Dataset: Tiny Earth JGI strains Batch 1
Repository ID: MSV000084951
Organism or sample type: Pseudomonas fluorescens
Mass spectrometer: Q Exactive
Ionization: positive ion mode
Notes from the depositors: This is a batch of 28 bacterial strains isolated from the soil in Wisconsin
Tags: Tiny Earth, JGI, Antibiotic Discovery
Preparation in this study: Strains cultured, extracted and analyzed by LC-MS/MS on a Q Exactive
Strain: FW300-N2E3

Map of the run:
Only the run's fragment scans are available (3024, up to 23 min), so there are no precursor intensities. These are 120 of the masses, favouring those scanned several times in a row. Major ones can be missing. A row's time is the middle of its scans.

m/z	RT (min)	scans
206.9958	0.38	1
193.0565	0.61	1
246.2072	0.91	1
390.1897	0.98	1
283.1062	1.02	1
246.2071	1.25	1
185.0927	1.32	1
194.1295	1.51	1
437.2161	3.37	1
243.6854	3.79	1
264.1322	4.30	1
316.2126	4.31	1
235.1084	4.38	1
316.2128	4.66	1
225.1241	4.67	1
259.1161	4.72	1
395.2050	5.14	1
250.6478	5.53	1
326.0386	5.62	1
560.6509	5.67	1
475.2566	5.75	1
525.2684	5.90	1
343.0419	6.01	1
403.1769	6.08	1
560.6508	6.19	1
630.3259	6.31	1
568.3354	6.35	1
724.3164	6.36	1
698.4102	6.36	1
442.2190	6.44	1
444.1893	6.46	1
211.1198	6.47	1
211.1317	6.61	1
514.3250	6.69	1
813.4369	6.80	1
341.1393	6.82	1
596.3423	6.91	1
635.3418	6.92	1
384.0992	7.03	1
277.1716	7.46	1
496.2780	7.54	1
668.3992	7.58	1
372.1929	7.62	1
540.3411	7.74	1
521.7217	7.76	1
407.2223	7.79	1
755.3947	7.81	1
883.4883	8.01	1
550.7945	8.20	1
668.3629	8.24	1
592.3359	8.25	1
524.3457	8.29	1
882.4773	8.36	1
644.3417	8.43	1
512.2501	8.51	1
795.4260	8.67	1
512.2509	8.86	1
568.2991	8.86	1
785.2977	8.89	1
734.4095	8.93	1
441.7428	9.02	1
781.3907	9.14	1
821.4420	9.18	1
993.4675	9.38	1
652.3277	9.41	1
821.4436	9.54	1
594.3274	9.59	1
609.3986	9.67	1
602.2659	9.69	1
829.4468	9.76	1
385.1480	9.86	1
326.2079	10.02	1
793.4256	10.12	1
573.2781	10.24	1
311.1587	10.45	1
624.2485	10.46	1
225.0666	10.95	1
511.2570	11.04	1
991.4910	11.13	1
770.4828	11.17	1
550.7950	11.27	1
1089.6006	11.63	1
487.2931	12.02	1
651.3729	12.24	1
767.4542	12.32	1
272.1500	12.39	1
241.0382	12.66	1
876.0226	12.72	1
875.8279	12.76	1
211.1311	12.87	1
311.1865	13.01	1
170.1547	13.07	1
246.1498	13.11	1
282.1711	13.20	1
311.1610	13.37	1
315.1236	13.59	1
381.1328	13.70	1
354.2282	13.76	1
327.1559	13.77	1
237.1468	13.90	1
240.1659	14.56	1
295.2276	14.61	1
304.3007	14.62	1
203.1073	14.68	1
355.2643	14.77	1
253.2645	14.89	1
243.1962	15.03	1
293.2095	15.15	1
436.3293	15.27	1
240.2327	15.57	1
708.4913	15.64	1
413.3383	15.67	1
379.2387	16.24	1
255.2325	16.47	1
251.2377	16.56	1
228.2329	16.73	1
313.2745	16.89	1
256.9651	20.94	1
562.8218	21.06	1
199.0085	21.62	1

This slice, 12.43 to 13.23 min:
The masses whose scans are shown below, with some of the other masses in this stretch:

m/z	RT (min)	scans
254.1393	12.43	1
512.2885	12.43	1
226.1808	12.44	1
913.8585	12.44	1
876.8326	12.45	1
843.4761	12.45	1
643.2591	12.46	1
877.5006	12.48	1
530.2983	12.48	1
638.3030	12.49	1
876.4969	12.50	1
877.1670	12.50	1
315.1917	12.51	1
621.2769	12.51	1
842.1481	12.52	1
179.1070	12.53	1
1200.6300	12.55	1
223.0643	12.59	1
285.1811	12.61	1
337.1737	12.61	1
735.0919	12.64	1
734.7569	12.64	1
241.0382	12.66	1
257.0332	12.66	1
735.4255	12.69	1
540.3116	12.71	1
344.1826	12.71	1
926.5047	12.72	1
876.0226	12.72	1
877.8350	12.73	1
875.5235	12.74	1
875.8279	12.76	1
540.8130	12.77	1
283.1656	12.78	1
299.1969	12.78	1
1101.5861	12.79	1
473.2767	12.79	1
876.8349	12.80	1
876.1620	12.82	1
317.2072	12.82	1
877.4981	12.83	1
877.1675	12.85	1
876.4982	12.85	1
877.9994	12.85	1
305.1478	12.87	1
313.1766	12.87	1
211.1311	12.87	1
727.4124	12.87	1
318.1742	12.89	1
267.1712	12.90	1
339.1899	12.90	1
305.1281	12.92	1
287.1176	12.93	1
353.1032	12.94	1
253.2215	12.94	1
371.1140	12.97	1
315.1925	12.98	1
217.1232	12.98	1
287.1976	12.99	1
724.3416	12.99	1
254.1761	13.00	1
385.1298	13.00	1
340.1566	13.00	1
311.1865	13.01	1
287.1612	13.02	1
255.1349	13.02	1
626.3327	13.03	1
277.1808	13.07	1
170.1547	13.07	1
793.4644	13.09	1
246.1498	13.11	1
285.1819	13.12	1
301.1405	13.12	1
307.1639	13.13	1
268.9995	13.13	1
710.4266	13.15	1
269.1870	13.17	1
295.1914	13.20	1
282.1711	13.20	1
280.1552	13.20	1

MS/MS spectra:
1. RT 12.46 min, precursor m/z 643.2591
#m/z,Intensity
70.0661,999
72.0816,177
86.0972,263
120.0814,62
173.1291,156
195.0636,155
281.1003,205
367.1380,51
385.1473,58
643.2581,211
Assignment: By mass alone: 173.1291 C8H17N2O2+, 120.0814 C8H10N+, 86.0972 C5H12N+. Possible markers: 86.0972 (leucine or isoleucine immonium).

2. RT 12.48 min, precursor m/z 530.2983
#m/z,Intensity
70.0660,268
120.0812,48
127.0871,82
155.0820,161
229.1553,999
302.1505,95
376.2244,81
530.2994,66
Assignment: C27H40N5O6+; most likely C27H39N5O6 as [M+H]+. No structure assigned. Class: Polypeptides.
Ranked candidates for C27H39N5O6 [M+H]+: CCC(C)C(NC(=O)C1CCCN1C(=O)C(Cc1ccccc1)NC(=O)C1CCCN1C(=O)CN)C(=O)O: 49% | CC(C)CC(NC(=O)C1CCCN1C(=O)C(Cc1ccccc1)NC(=O)C1CCCN1C(=O)CN)C(=O)O: 21% | something else: 30%
Peaks: m/z 70.0660 C4H8N+ | m/z 120.0812 C8H10N+ | m/z 127.0871 C6H11N2O+ | m/z 155.0820 C7H11N2O2+ | m/z 229.1553 C11H21N2O3+ | m/z 302.1505 C16H20N3O3+ | m/z 376.2244 C20H30N3O4+ (loss of C7H10N2O2) | m/z 530.2994 C27H40N5O6+ (precursor)

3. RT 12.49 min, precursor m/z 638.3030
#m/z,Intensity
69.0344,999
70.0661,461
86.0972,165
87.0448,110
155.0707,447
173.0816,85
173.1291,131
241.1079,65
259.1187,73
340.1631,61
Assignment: The ion is C28H48NO15+. Another ion of the same compound would help confirm this.
Peaks: m/z 69.0344 C4H5O+ | m/z 87.0448 C4H7O2+ | m/z 155.0707 C8H11O3+ | m/z 173.0816 C8H13O4+ | m/z 241.1079 C12H17O5+ | m/z 259.1187 C12H19O6+

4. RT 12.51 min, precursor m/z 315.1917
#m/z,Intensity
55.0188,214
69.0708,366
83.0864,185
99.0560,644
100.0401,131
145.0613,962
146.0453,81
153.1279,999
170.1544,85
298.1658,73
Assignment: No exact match. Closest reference: 3-hydroxydecanoyl asparagine, CCCCCCCC(O)CC(=O)NC(CC(N)=O)C(=O)O ([M+H]+ 303.1914), shifted by +12.0000 (+C). Ion C15H27N2O5+, neutral C15H26N2O5. The scaffold is a hypothesis.
Peaks: m/z 69.0708 C5H9+ | m/z 83.0864 C6H11+ | m/z 99.0560 C4H7N2O+ | m/z 100.0401 C4H6NO2+ | m/z 145.0613 C5H9N2O3+ (loss of C10H18O2) | m/z 153.1279 C10H17O+ (loss of C5H10N2O4) | m/z 170.1544 C10H20NO+ (loss of C5H7NO4) | m/z 298.1658 C15H24NO5+ (loss of NH3)

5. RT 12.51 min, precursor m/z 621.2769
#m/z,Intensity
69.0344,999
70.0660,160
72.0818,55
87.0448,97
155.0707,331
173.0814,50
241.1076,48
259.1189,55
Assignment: By mass alone: 155.0707 C8H11O3+, 87.0448 C4H7O2+.

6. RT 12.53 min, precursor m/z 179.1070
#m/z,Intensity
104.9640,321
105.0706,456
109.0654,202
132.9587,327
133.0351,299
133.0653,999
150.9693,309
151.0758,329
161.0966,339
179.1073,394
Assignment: C11H15O2+; most likely C11H14O2 as [M+H]+. No structure assigned.
Peaks: m/z 105.0706 C8H9+ (loss of C3H6O2) | m/z 109.0654 C7H9O+ (loss of C4H6O) | m/z 133.0653 C9H9O+ (loss of C2H6O) | m/z 151.0758 C9H11O2+ (loss of C2H4) | m/z 161.0966 C11H13O+ (loss of H2O) | m/z 179.1073 C11H15O2+ (precursor)

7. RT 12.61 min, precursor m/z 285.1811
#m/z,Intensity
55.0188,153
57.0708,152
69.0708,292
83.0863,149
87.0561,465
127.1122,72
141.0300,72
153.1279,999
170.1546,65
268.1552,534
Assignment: C14H25N2O4+; most likely C14H24N2O4 as [M+H]+. No structure assigned.
Peaks: m/z 55.0188 C3H3O+ | m/z 57.0708 C4H9+ | m/z 69.0708 C5H9+ | m/z 83.0863 C6H11+ | m/z 87.0561 C3H7N2O+ (loss of C11H18O3) | m/z 127.1122 C8H15O+ (loss of C6H10N2O3) | m/z 141.0300 C5H5N2O3+ (loss of C9H20O) | m/z 153.1279 C10H17O+ (loss of C4H8N2O3) | m/z 170.1546 C10H20NO+ (loss of C4H5NO3) | m/z 268.1552 C14H22NO4+ (loss of NH3)

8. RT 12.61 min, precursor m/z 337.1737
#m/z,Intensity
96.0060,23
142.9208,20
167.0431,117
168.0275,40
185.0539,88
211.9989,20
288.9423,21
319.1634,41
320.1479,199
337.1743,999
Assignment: Losses from the precursor: NH3 to 320.1479, H2O to 319.1634. Ranked ion formulas (unconfirmed): C15H26N2NaO5+, score 0.34.

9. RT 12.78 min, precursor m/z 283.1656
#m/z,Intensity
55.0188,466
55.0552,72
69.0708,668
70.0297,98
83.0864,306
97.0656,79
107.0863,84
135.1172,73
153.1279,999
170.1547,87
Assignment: By mass alone: 170.1547 C10H20NO+, 153.1279 C10H17O+, 135.1172 C10H15+, 107.0863 C8H11+, 97.0656 C6H9O+, 83.0864 C6H11+.

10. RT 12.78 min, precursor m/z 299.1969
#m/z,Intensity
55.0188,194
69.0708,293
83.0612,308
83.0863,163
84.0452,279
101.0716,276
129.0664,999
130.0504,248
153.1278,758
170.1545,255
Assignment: C15H27N2O4+; most likely C15H26N2O4 as [M+H]+. No structure assigned. Class: Carboxylic acids and derivatives.
Peaks: m/z 55.0188 C3H3O+ | m/z 69.0708 C5H9+ | m/z 83.0612 C4H7N2+ | m/z 83.0863 C6H11+ | m/z 84.0452 C4H6NO+ | m/z 101.0716 C4H9N2O+ (loss of C11H18O3) | m/z 129.0664 C5H9N2O2+ (loss of C10H18O2) | m/z 130.0504 C5H8NO3+ (loss of C10H19NO) | m/z 153.1278 C10H17O+ (loss of C5H10N2O3) | m/z 170.1545 C10H20NO+ (loss of C5H7NO3)

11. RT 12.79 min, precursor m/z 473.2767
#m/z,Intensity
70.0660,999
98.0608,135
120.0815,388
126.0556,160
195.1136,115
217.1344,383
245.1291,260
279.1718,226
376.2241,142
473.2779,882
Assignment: C25H37N4O5+; most likely C25H36N4O5 as [M+H]+. No structure assigned. Class: Polypeptides.
Ranked candidates for C25H36N4O5 [M+H]+: CC(C)CC(NC(=O)C(Cc1ccccc1)NC(=O)C1CCCN1C(=O)C1CCCN1)C(=O)O (in silico): 16% | CCC(C)C(NC(=O)C(Cc1ccccc1)NC(=O)C1CCCN1C(=O)C1CCCN1)C(=O)O (in silico): 7% | something else: 77%
Peaks: m/z 70.0660 C4H8N+ | m/z 98.0608 C5H8NO+ | m/z 120.0815 C8H10N+ | m/z 126.0556 C6H8NO2+ | m/z 195.1136 C10H15N2O2+ | m/z 217.1344 C13H17N2O+ | m/z 245.1291 C14H17N2O2+ | m/z 279.1718 C15H23N2O3+ (loss of C10H14N2O2) | m/z 376.2241 C20H30N3O4+ (loss of C5H7NO) | m/z 473.2779 C25H37N4O5+ (precursor)

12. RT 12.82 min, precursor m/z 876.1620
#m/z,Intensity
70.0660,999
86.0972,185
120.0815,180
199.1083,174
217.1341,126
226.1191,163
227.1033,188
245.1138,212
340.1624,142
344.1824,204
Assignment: By mass alone: 120.0815 C8H10N+, 86.0972 C5H12N+. Possible markers: 120.0815 (phenylalanine immonium), 86.0972 (leucine or isoleucine immonium).

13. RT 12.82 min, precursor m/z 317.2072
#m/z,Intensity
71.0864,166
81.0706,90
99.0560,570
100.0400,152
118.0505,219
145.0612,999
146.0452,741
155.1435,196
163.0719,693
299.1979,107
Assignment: C15H29N2O5+; most likely C15H28N2O5 as [M+H]+. No structure assigned. Class: Carboxylic acids and derivatives.
Ranked candidates for C15H28N2O5 [M+H]+: CCCCCCCCCC(=O)NC(CC(O)C(N)=O)C(=O)O (in silico): 15% | something else: 85%
Peaks: m/z 71.0864 C5H11+ | m/z 81.0706 C6H9+ | m/z 99.0560 C4H7N2O+ | m/z 100.0400 C4H6NO2+ | m/z 118.0505 C4H8NO3+ (loss of C11H21NO2) | m/z 145.0612 C5H9N2O3+ (loss of C10H20O2) | m/z 146.0452 C5H8NO4+ (loss of C10H21NO) | m/z 155.1435 C10H19O+ (loss of C5H10N2O4) | m/z 163.0719 C5H11N2O4+ (loss of C10H18O) | m/z 299.1979 C15H27N2O4+ (loss of H2O)

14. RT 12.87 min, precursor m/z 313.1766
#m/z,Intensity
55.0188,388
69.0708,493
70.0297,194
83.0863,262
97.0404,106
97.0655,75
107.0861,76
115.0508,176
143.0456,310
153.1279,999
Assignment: By mass alone: 153.1279 C10H17O+, 143.0456 C5H7N2O3+, 115.0508 C4H7N2O2+, 107.0861 C8H11+, 97.0655 C6H9O+, 97.0404 C4H5N2O+, 83.0863 C6H11+.

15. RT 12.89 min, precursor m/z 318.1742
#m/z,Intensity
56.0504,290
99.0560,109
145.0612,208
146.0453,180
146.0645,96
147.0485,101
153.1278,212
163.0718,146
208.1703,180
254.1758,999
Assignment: C15H28NO4S+; most likely C15H27NO4S as [M+H]+. No structure assigned. Class: Carboxylic acids and derivatives.
Peaks: m/z 56.0504 C3H6N+ | m/z 146.0453 C5H8NO4+ (loss of C10H20S) | m/z 147.0485 C6H11O2S+ (loss of C9H17NO2) | m/z 153.1278 C10H17O+ (loss of C5H11NO3S) | m/z 208.1703 C13H22NO+ (loss of C2H6O3S) | m/z 254.1758 C14H24NO3+ (loss of CH4OS)

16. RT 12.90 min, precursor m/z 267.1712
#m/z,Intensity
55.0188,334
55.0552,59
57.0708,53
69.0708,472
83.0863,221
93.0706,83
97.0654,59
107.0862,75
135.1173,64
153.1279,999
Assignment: C14H23N2O3+; most likely C14H22N2O3 as [M+H]+. No structure assigned.
Ranked candidates for C14H22N2O3 [M+H]+: CCCCCCCC=CC(=O)NC1CC(=O)NC1=O (in silico): 13% | something else: 87%
Peaks: m/z 55.0188 C3H3O+ | m/z 55.0552 C4H7+ | m/z 57.0708 C4H9+ | m/z 69.0708 C5H9+ (loss of C9H14N2O3) | m/z 83.0863 C6H11+ (loss of C8H12N2O3) | m/z 93.0706 C7H9+ (loss of C7H14N2O3) | m/z 97.0654 C6H9O+ (loss of C8H14N2O2) | m/z 107.0862 C8H11+ (loss of C6H12N2O3) | m/z 135.1173 C10H15+ (loss of C4H8N2O3) | m/z 153.1279 C10H17O+ (loss of C4H6N2O2)

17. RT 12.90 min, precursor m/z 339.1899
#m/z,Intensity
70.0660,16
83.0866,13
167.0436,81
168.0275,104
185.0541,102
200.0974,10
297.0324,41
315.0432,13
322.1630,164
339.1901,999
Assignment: Elutes with scan 13, and the two masses fit one molecule, C15H28N2O5, as [M+H]+ there and [M+Na]+ here. That would make the ion C15H28N2NaO5+.
Ranked candidates for C15H28N2O5 [M+Na]+: CCCCCCCCCC(=O)NC(C(=O)O)C(O)CC(N)=O (in silico): 16% | CCCCCCCCCC(=O)NC(CC(O)C(N)=O)C(=O)O (in silico): 5% | something else: 79%
Peaks: m/z 70.0660 C4H8N+ | m/z 83.0866 C6H11+ | m/z 167.0436 C5H8N2NaO3+ (loss of C10H20O2) | m/z 168.0275 C5H7NNaO4+ (loss of C10H21NO) | m/z 185.0541 C5H10N2NaO4+ (loss of C10H18O) | m/z 322.1630 C15H25NNaO5+ (loss of NH3) | m/z 339.1901 C15H28N2NaO5+ (precursor)

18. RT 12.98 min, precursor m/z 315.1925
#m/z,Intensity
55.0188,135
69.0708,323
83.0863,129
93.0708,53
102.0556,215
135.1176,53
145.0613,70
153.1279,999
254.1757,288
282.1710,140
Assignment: C15H27N2O5+; most likely C15H26N2O5 as [M+H]+. No structure assigned.
Peaks: m/z 55.0188 C3H3O+ | m/z 69.0708 C5H9+ | m/z 83.0863 C6H11+ | m/z 93.0708 C7H9+ | m/z 102.0556 C4H8NO2+ | m/z 135.1176 C10H15+ (loss of C5H12N2O5) | m/z 145.0613 C5H9N2O3+ (loss of C10H18O2) | m/z 153.1279 C10H17O+ (loss of C5H10N2O4) | m/z 254.1757 C14H24NO3+ (loss of CH3NO2)

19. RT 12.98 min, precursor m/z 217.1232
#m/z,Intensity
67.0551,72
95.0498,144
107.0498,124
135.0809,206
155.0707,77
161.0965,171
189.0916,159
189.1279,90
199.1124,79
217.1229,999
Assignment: The ion is C14H17O2+.
Peaks: m/z 67.0551 C5H7+ (loss of C9H10O2) | m/z 95.0498 C6H7O+ (loss of C8H10O) | m/z 107.0498 C7H7O+ (loss of C7H10O) | m/z 135.0809 C9H11O+ (loss of C5H6O) | m/z 161.0965 C11H13O+ (loss of C3H4O) | m/z 189.0916 C12H13O2+ (loss of C2H4) | m/z 189.1279 C13H17O+ (loss of CO) | m/z 199.1124 C14H15O+ (loss of H2O) | m/z 217.1229 C14H17O2+ (precursor)

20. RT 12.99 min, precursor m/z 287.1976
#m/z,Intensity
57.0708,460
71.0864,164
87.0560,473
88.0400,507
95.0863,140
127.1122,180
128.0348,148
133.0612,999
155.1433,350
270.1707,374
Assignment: C14H27N2O4+; most likely C14H26N2O4 as [M+H]+. No structure assigned. Class: Carboxylic acids and derivatives.
Ranked candidates for C14H26N2O4 [M+H]+: Asn-C10:0, CCCCCCCCCC(=O)NC(CC(N)=O)C(=O)O (in silico): 11% | 2-amino-4-(decanoylamino)-4-oxobutanoic acid, CCCCCCCCCC(=O)NC(=O)CC(N)C(=O)O: 3% | something else: 86%
Peaks: m/z 57.0708 C4H9+ | m/z 71.0864 C5H11+ | m/z 87.0560 C3H7N2O+ | m/z 88.0400 C3H6NO2+ (loss of C11H21NO2) | m/z 95.0863 C7H11+ (loss of C7H16N2O4) | m/z 127.1122 C8H15O+ (loss of C6H12N2O3) | m/z 128.0348 C5H6NO3+ (loss of C9H21NO) | m/z 133.0612 C4H9N2O3+ (loss of C10H18O) | m/z 155.1433 C10H19O+ (loss of C4H8N2O3) | m/z 270.1707 C14H24NO4+ (loss of NH3)

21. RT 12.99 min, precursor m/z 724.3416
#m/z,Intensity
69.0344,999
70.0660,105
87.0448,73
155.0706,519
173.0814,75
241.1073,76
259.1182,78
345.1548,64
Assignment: C32H54NO17+; most likely C32H50O17 as [M+NH4]+. No structure assigned. Class: Carboxylic acids and derivatives.
Ranked candidates for C32H50O17 [M+NH4]+: CC(O)CC(=O)OC(C)CC(=O)OC(C)CC(=O)OC(C)CC(=O)OC(C)CC(=O)OC(C)CC(=O)OC(C)CC(=O)OC(C)CC(=O)O (in silico): 23% | something else: 77%
Peaks: m/z 69.0344 C4H5O+ | m/z 87.0448 C4H7O2+ | m/z 155.0706 C8H11O3+ | m/z 173.0814 C8H13O4+ | m/z 241.1073 C12H17O5+ | m/z 259.1182 C12H19O6+ | m/z 345.1548 C16H25O8+

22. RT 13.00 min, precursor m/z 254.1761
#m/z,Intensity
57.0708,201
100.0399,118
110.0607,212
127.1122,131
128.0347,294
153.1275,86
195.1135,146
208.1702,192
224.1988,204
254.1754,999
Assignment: Best ion formula, uncertain: C14H24NO3+.
Peaks: m/z 57.0708 C4H9+ (loss of C10H15NO3) | m/z 100.0399 C4H6NO2+ (loss of C10H18O) | m/z 110.0607 C6H8NO+ (loss of C8H16O2) | m/z 127.1122 C8H15O+ (loss of C6H9NO2) | m/z 128.0347 C5H6NO3+ (loss of C9H18) | m/z 153.1275 C10H17O+ (loss of C4H7NO2) | m/z 208.1702 C13H22NO+ (loss of CH2O2) | m/z 254.1754 C14H24NO3+ (precursor)

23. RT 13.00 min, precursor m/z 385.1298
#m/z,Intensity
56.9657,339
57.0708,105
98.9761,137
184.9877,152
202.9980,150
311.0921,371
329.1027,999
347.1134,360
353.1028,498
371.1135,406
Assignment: Best ion formula, uncertain: C21H21O7+.
Ranked candidates for C21H20O7 [M+H]+: CCC(=O)Oc1ccc2c(c1)OC(=Cc1cc(OC)c(OC)cc1OC)C2=O: 7% | CCC(=O)Oc1ccc2c(c1)OC(=Cc1ccc(OC)c(OC)c1OC)C2=O: 6% | something else: 87%
Peaks: m/z 57.0708 C4H9+ | m/z 311.0921 C18H15O5+ (loss of C3H6O2) | m/z 329.1027 C18H17O6+ (loss of C3H4O) | m/z 347.1134 C18H19O7+ (loss of C3H2) | m/z 353.1028 C20H17O6+ (loss of CH4O) | m/z 371.1135 C20H19O7+ (loss of CH2)

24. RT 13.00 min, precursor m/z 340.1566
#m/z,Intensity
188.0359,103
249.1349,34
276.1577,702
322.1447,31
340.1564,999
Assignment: C15H27NNaO4S+; most likely C15H27NO4S as [M+Na]+. No structure assigned. Class: Carboxylic acids and derivatives. Another ion of the same compound would help confirm this.
Peaks: m/z 188.0359 C5H11NNaO3S+ (loss of C10H16O) | m/z 276.1577 C14H23NNaO3+ (loss of CH4OS) | m/z 340.1564 C15H27NNaO4S+ (precursor)

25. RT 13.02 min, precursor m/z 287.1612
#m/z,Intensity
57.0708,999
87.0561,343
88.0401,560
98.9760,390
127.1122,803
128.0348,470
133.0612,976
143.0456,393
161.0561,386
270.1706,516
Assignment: C13H23N2O5+; most likely C13H22N2O5 as [M+H]+. No structure assigned. Class: Carboxylic acids and derivatives.
Peaks: m/z 57.0708 C4H9+ | m/z 87.0561 C3H7N2O+ | m/z 88.0401 C3H6NO2+ (loss of C10H17NO3) | m/z 127.1122 C8H15O+ (loss of C5H8N2O4) | m/z 128.0348 C5H6NO3+ (loss of C8H17NO2) | m/z 133.0612 C4H9N2O3+ (loss of C9H14O2) | m/z 143.0456 C5H7N2O3+ (loss of C8H16O2) | m/z 161.0561 C5H9N2O4+ (loss of C8H14O)

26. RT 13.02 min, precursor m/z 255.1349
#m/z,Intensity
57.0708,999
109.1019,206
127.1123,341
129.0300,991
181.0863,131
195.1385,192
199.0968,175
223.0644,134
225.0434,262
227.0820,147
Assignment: C12H19N2O4+; most likely C12H18N2O4 as [M+H]+. No structure assigned.
Peaks: m/z 57.0708 C4H9+ (loss of C8H10N2O4) | m/z 109.1019 C8H13+ (loss of C4H6N2O4) | m/z 127.1123 C8H15O+ (loss of C4H4N2O3) | m/z 129.0300 C4H5N2O3+ (loss of C8H14O) | m/z 181.0863 C10H13O3+ (loss of C2H6N2O) | m/z 199.0968 C10H15O4+ (loss of C2H4N2)

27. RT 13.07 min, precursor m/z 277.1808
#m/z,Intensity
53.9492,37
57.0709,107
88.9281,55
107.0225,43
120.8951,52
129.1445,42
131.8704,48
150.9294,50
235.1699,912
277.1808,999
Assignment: The ion is C17H25O3+.
Ranked candidates for C17H24O3 [M+H]+: (2,6-ditert-butyl-4-formylphenyl) acetate, CC(=O)Oc1c(C(C)(C)C)cc(C=O)cc1C(C)(C)C: 8% | (2,4-ditert-butyl-6-formylphenyl) acetate, CC(=O)Oc1c(C=O)cc(C(C)(C)C)cc1C(C)(C)C: 5% | C=C(C)Cc1c(O)cc(C(C)(C)C)c(OC(C)=O)c1C: 5% | something else: 82%
Peaks: m/z 57.0709 C4H9+ | m/z 235.1699 C15H23O2+ (loss of C2H2O) | m/z 277.1808 C17H25O3+ (precursor)

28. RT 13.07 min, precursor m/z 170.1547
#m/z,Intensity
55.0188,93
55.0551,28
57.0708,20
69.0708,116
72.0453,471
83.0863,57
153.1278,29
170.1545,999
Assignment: Tentatively the lipid FA 10:1 amide (C10H19NO, [M+H]+).
Peaks: m/z 55.0188 C3H3O+ (loss of C7H17N) | m/z 55.0551 C4H7+ (loss of C6H13NO) | m/z 57.0708 C4H9+ (loss of C6H11NO) | m/z 69.0708 C5H9+ (loss of C5H11NO) | m/z 72.0453 C3H6NO+ (loss of C7H14) | m/z 83.0863 C6H11+ (loss of C4H9NO) | m/z 153.1278 C10H17O+ (loss of NH3) | m/z 170.1545 C10H20NO+ (precursor)

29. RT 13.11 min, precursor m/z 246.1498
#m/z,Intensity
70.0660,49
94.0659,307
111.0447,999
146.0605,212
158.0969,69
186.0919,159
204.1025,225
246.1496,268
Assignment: C15H20NO2+; most likely C15H19NO2 as [M+H]+. No structure assigned.
Peaks: m/z 70.0660 C4H8N+ (loss of C11H12O2) | m/z 94.0659 C6H8N+ (loss of C9H12O2) | m/z 111.0447 C6H7O2+ (loss of C9H13N) | m/z 146.0605 C9H8NO+ (loss of C6H12O) | m/z 158.0969 C11H12N+ (loss of C4H8O2) | m/z 186.0919 C12H12NO+ (loss of C3H8O) | m/z 204.1025 C12H14NO2+ (loss of C3H6) | m/z 246.1496 C15H20NO2+ (precursor)

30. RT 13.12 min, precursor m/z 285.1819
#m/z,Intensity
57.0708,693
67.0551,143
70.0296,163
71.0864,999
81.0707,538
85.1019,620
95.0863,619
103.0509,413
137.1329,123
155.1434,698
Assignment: C14H25N2O4+; most likely C14H24N2O4 as [M+H]+. No structure assigned. Class: Carboxylic acids and derivatives.
Ranked candidates for C14H24N2O4 [M+H]+: CCCCCCCCCC(=O)NC1CC(=O)N(O)C1=O (in silico): 13% | something else: 87%
Peaks: m/z 57.0708 C4H9+ | m/z 67.0551 C5H7+ | m/z 70.0296 C3H4NO+ | m/z 71.0864 C5H11+ | m/z 81.0707 C6H9+ | m/z 85.1019 C6H13+ | m/z 95.0863 C7H11+ (loss of C7H14N2O4) | m/z 103.0509 C3H7N2O2+ (loss of C11H18O2) | m/z 137.1329 C10H17+ (loss of C4H8N2O4) | m/z 155.1434 C10H19O+ (loss of C4H6N2O3)

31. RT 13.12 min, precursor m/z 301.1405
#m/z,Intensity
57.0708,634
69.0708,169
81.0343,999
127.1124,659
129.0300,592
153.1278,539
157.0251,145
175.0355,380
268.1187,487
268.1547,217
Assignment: Best ion formula, uncertain: C13H21N2O6+.
Peaks: m/z 57.0708 C4H9+ | m/z 69.0708 C5H9+ | m/z 81.0343 C5H5O+ | m/z 127.1124 C8H15O+ (loss of C5H6N2O5) | m/z 129.0300 C4H5N2O3+ (loss of C9H16O3) | m/z 153.1278 C10H17O+ (loss of C3H4N2O5) | m/z 157.0251 C5H5N2O4+ (loss of C8H16O2) | m/z 175.0355 C5H7N2O5+ (loss of C8H14O)

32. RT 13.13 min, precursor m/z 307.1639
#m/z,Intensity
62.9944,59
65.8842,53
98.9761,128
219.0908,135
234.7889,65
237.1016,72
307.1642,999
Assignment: Elutes with scan 30, and the two masses fit one molecule, C14H24N2O4, as [M+H]+ there and [M+Na]+ here. That would make the ion C14H24N2NaO4+.

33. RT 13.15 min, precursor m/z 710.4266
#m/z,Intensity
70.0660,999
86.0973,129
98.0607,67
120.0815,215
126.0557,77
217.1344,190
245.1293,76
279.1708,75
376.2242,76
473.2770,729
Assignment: Best ion formula, uncertain: C37H56N7O7+.
Peaks: m/z 70.0660 C4H8N+ | m/z 86.0973 C5H12N+ | m/z 98.0607 C5H8NO+ | m/z 120.0815 C8H10N+ | m/z 126.0557 C6H8NO2+ | m/z 217.1344 C13H17N2O+ | m/z 245.1293 C14H17N2O2+ | m/z 279.1708 C15H23N2O3+ | m/z 376.2242 C20H30N3O4+ | m/z 473.2770 C25H37N4O5+

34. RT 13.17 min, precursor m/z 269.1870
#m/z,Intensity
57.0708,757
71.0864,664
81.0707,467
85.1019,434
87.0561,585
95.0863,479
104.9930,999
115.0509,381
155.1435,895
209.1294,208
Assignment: C14H25N2O3+; most likely C14H24N2O3 as [M+H]+. No structure assigned.
Ranked candidates for C14H24N2O3 [M+H]+: CCCCCCCCCC(=O)NC1CC(=O)NC1=O (in silico): 12% | something else: 88%
Peaks: m/z 57.0708 C4H9+ | m/z 71.0864 C5H11+ (loss of C9H14N2O3) | m/z 81.0707 C6H9+ (loss of C8H16N2O3) | m/z 85.1019 C6H13+ (loss of C8H12N2O3) | m/z 87.0561 C3H7N2O+ (loss of C11H18O2) | m/z 95.0863 C7H11+ (loss of C7H14N2O3) | m/z 115.0509 C4H7N2O2+ (loss of C10H18O) | m/z 155.1435 C10H19O+ (loss of C4H6N2O2) | m/z 209.1294 C11H17N2O2+ (loss of C3H8O)

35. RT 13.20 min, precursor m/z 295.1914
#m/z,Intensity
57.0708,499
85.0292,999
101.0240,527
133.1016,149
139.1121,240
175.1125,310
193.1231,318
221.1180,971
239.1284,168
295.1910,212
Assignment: C17H27O4+; most likely C17H26O4 as [M+H]+. No structure assigned.
Peaks: m/z 57.0708 C4H9+ | m/z 85.0292 C4H5O2+ | m/z 101.0240 C4H5O3+ (loss of C13H22O) | m/z 133.1016 C10H13+ (loss of C7H14O4) | m/z 139.1121 C9H15O+ (loss of C8H12O3) | m/z 175.1125 C12H15O+ (loss of C5H12O3) | m/z 193.1231 C12H17O2+ (loss of C5H10O2) | m/z 221.1180 C13H17O3+ (loss of C4H10O) | m/z 239.1284 C13H19O4+ (loss of C4H8) | m/z 295.1910 C17H27O4+ (precursor)

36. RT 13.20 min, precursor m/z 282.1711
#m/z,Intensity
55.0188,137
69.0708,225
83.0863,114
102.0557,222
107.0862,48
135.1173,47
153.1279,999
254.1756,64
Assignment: The ion is C15H24NO4+.
Peaks: m/z 55.0188 C3H3O+ | m/z 69.0708 C5H9+ | m/z 83.0863 C6H11+ (loss of C9H13NO4) | m/z 102.0557 C4H8NO2+ (loss of C11H16O2) | m/z 107.0862 C8H11+ (loss of C7H13NO4) | m/z 135.1173 C10H15+ (loss of C5H9NO4) | m/z 153.1279 C10H17O+ (loss of C5H7NO3) | m/z 254.1756 C14H24NO3+ (loss of CO)

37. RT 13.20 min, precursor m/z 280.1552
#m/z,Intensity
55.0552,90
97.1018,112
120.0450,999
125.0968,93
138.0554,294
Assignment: The ion is C15H22NO4+. Class: Benzene and substituted derivatives.
Peaks: m/z 55.0552 C4H7+ | m/z 97.1018 C7H13+ (loss of C8H9NO4) | m/z 120.0450 C7H6NO+ (loss of C8H16O3) | m/z 125.0968 C8H13O+ (loss of C7H9NO3) | m/z 138.0554 C7H8NO2+ (loss of C8H14O2)

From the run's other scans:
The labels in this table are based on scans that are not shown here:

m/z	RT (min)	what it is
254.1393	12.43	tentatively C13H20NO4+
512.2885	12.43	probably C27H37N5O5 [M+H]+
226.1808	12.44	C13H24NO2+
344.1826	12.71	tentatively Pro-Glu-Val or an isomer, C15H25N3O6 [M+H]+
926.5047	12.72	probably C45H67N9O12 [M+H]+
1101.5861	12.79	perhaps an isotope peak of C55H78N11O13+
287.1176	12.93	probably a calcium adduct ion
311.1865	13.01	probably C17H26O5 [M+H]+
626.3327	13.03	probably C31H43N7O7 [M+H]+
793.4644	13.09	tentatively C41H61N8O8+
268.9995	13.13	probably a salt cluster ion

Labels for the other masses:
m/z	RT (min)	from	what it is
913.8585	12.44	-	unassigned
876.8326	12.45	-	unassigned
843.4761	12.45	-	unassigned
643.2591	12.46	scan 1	unassigned
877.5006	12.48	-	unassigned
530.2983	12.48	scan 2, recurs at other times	probably C27H39N5O6 [M+H]+ (perhaps background, or a peak's tail)
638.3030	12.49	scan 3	probably C28H48NO15+
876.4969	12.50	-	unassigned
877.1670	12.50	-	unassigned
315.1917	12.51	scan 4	probably C15H26N2O5 [M+H]+
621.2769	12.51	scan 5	unassigned
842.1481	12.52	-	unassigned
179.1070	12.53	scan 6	probably C11H14O2 [M+H]+
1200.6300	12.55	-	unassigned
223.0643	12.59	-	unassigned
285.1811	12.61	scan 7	probably C14H24N2O4 [M+H]+
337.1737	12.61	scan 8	unassigned
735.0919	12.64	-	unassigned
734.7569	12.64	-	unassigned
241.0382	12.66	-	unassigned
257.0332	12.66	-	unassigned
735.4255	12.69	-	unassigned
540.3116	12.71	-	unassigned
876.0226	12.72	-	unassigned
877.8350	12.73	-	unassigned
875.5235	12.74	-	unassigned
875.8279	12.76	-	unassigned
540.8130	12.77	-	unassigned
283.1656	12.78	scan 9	unassigned
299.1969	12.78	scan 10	probably C15H26N2O4 [M+H]+
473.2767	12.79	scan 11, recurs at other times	probably C25H36N4O5 [M+H]+ (perhaps background, or a peak's tail)
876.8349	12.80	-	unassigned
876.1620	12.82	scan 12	unassigned
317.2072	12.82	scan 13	probably C15H28N2O5 [M+H]+
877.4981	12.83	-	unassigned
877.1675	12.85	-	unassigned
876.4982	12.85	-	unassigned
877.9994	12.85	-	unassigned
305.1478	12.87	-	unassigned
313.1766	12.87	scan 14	unassigned
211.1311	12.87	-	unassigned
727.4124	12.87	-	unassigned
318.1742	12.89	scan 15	probably C15H27NO4S [M+H]+
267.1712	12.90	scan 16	probably C14H22N2O3 [M+H]+
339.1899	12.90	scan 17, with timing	probably [M+Na]+ of the molecule that gives 317.2072 (C15H28N2O5)
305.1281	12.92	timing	probably [M+K]+ of the molecule that gives 267.1712 (C14H22N2O3)
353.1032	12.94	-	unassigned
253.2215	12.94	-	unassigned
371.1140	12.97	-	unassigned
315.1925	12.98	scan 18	probably C15H26N2O5 [M+H]+
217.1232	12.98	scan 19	C14H17O2+
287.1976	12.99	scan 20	probably C14H26N2O4 [M+H]+
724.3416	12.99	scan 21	probably C32H50O17 [M+NH4]+
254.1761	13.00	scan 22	tentatively C14H24NO3+
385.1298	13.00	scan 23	tentatively C21H21O7+
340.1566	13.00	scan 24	probably C15H27NO4S [M+Na]+
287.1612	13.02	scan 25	probably C13H22N2O5 [M+H]+
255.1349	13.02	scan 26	probably C12H18N2O4 [M+H]+
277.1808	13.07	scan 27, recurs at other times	C17H25O3+ (perhaps background, or a peak's tail)
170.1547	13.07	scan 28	tentatively FA 10:1 amide, C10H19NO [M+H]+
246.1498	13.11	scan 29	probably C15H19NO2 [M+H]+
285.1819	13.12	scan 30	probably C14H24N2O4 [M+H]+
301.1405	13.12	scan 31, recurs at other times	tentatively C13H21N2O6+ (perhaps background, or a peak's tail)
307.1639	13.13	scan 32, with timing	probably [M+Na]+ of the molecule that gives 285.1819 (C14H24N2O4)
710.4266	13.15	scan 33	tentatively C37H56N7O7+
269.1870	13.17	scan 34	probably C14H24N2O3 [M+H]+
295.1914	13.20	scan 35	probably C17H26O4 [M+H]+
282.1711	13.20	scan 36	C15H24NO4+
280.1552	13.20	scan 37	C15H22NO4+

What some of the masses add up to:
- At 12.82 min, 2 masses probably come from one molecule, C15H28N2O5: 317.2072 [M+H]+ and 339.1899 [M+Na]+.
- At 12.90 min, 2 masses probably come from one molecule, C14H22N2O3: 267.1712 [M+H]+ and 305.1281 [M+K]+.
- At 13.12 min, 2 masses probably come from one molecule, C14H24N2O4: 285.1819 [M+H]+ and 307.1639 [M+Na]+.